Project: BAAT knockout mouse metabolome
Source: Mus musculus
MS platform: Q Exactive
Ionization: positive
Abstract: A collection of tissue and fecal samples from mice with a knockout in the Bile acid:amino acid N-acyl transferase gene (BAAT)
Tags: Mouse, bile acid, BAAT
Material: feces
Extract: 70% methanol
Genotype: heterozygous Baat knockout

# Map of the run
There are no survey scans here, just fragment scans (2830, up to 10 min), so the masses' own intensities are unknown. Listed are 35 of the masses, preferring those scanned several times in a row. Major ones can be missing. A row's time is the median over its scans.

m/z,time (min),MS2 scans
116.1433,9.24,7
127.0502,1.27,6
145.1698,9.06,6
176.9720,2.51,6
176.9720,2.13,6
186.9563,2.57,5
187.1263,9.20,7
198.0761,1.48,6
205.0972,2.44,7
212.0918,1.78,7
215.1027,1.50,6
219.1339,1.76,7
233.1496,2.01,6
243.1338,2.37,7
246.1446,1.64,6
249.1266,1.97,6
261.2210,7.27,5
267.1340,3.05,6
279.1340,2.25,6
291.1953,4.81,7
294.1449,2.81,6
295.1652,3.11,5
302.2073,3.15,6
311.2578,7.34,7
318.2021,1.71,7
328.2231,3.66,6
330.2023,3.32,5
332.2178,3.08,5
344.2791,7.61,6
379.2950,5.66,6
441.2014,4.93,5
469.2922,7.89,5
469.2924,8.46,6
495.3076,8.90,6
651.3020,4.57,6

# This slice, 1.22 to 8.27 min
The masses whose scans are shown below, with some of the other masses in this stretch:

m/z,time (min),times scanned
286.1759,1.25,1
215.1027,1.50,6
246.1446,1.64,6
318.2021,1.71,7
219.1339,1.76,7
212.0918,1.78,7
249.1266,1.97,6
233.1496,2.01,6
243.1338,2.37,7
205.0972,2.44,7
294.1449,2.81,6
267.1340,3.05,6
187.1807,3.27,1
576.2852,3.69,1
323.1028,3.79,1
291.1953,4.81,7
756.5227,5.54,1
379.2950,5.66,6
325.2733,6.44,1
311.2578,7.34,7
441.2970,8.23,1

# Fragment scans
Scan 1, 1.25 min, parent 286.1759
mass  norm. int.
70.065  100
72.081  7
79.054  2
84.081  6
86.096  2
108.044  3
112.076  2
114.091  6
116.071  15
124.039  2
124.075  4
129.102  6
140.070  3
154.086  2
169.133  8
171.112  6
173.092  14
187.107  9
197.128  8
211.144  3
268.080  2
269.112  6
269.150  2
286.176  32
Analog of Val-pro-pro (CC(C)C(N)C(=O)N1CCCC1C(=O)N1CCCC1C(=O)O); mass difference -26.0157, -C2H2. Formula C13H23N3O4, [M+H]+. The scaffold is a hypothesis.

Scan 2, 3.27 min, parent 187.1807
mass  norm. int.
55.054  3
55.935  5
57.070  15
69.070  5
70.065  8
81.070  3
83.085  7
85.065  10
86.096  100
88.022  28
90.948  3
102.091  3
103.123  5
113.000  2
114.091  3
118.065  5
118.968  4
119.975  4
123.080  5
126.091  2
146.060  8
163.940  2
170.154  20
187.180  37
Fragment formulas: 170.154 C10H20NO+, 86.096 C5H12N+, 85.065 C5H9O+, 57.070 C4H9+. Likely formula C10H22N2O ([M+H]+, ion C10H23N2O+).

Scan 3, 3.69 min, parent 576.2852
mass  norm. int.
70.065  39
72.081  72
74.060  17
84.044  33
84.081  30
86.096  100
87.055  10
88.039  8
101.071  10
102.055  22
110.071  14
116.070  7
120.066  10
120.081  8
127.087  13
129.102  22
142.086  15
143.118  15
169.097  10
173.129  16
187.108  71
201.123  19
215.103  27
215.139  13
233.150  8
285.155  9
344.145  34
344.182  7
Peaks explained: 344.145 C14H22N3O7+, 187.108 C8H15N2O3+, 86.096 C5H12N+, 84.044 C4H6NO+, 72.081 C4H10N+, 70.065 C4H8N+. Likely formula C24H41N5O11 ([M+H]+, ion C24H42N5O11+).
Possible structures for C24H41N5O11 [M+H]+ (probability):
  CCC(C)C(NC(=O)C(CCC(=O)O)NC(=O)C(NC(=O)C(N)CC(=O)O)C(C)C)C(=O)NC(C(=O)O)C(C)O (in silico) 0.12
  none of these 0.88

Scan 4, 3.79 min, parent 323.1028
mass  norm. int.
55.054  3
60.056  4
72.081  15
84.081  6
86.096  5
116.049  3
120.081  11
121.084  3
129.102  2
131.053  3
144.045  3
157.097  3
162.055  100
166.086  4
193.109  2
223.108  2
Fragments: 162.055 C9H8NO2+, 120.081 C8H10N+. Ion formula C18H15N2O4+; adduct and structure open.

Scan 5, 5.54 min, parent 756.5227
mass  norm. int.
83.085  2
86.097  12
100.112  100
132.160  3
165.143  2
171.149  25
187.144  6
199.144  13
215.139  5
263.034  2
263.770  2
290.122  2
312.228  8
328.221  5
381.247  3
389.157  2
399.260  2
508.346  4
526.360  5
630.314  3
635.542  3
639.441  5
Likely formula C37H69N7O9 ([M+H]+, ion C37H70N7O9+). Class: Carboxylic acids and derivatives.

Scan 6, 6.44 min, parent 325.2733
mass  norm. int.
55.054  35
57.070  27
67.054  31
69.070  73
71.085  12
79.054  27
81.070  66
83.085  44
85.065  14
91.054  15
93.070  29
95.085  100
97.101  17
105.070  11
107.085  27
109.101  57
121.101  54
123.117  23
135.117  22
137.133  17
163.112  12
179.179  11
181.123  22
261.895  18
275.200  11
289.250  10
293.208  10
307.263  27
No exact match. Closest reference: MG 18:1 ([M+H-H2O]+ 339.2894), shifted by -14.0157 (-CH2). Ion formula C20H37O3+. Treat the relationship as a lead only.

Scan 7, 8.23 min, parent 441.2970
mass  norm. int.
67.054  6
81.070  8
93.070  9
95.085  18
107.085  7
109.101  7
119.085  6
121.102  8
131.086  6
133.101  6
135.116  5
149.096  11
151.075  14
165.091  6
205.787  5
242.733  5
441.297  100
Likely formula C26H42O4 ([M+Na]+, ion C26H42NaO4+).
Possible structures for C26H42O4 [M+Na]+ (probability):
  Maxacalcitol, C=C1C(=CC=C2CCCC3(C)C2CCC3C(C)OCCC(C)(C)O)CC(O)CC1O 0.39
  CCC1C(=O)C2C3CCC(C(C)CCC(=O)O)C3(C)CCC2C2(C)CCC(O)CC12 0.10
  CC(CCCC(C)(C)O)C1CCC2C(=CC=C3CC(O)CC(O)C3=O)CCCC21C 0.06
  none of these 0.45

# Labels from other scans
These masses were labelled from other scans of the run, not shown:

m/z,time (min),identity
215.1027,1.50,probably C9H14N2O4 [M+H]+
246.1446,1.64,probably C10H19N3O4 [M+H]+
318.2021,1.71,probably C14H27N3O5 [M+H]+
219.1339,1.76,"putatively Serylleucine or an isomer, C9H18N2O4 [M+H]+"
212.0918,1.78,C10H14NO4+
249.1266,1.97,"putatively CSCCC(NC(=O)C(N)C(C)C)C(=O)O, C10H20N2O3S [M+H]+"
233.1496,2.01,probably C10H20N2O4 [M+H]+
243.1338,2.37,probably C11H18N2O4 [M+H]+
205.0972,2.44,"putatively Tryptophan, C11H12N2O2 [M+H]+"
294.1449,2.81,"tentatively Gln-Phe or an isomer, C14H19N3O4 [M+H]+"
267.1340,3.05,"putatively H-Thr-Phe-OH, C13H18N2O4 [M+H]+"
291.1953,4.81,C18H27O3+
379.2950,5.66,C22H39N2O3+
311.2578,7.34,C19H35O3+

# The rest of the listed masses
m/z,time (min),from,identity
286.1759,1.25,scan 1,probably C13H23N3O4 [M+H]+
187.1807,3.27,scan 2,probably C10H22N2O [M+H]+
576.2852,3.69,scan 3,probably C24H41N5O11 [M+H]+
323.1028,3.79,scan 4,C18H15N2O4+
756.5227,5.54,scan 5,probably C37H69N7O9 [M+H]+
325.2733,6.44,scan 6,C20H37O3+
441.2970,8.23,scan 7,probably C26H42O4 [M+Na]+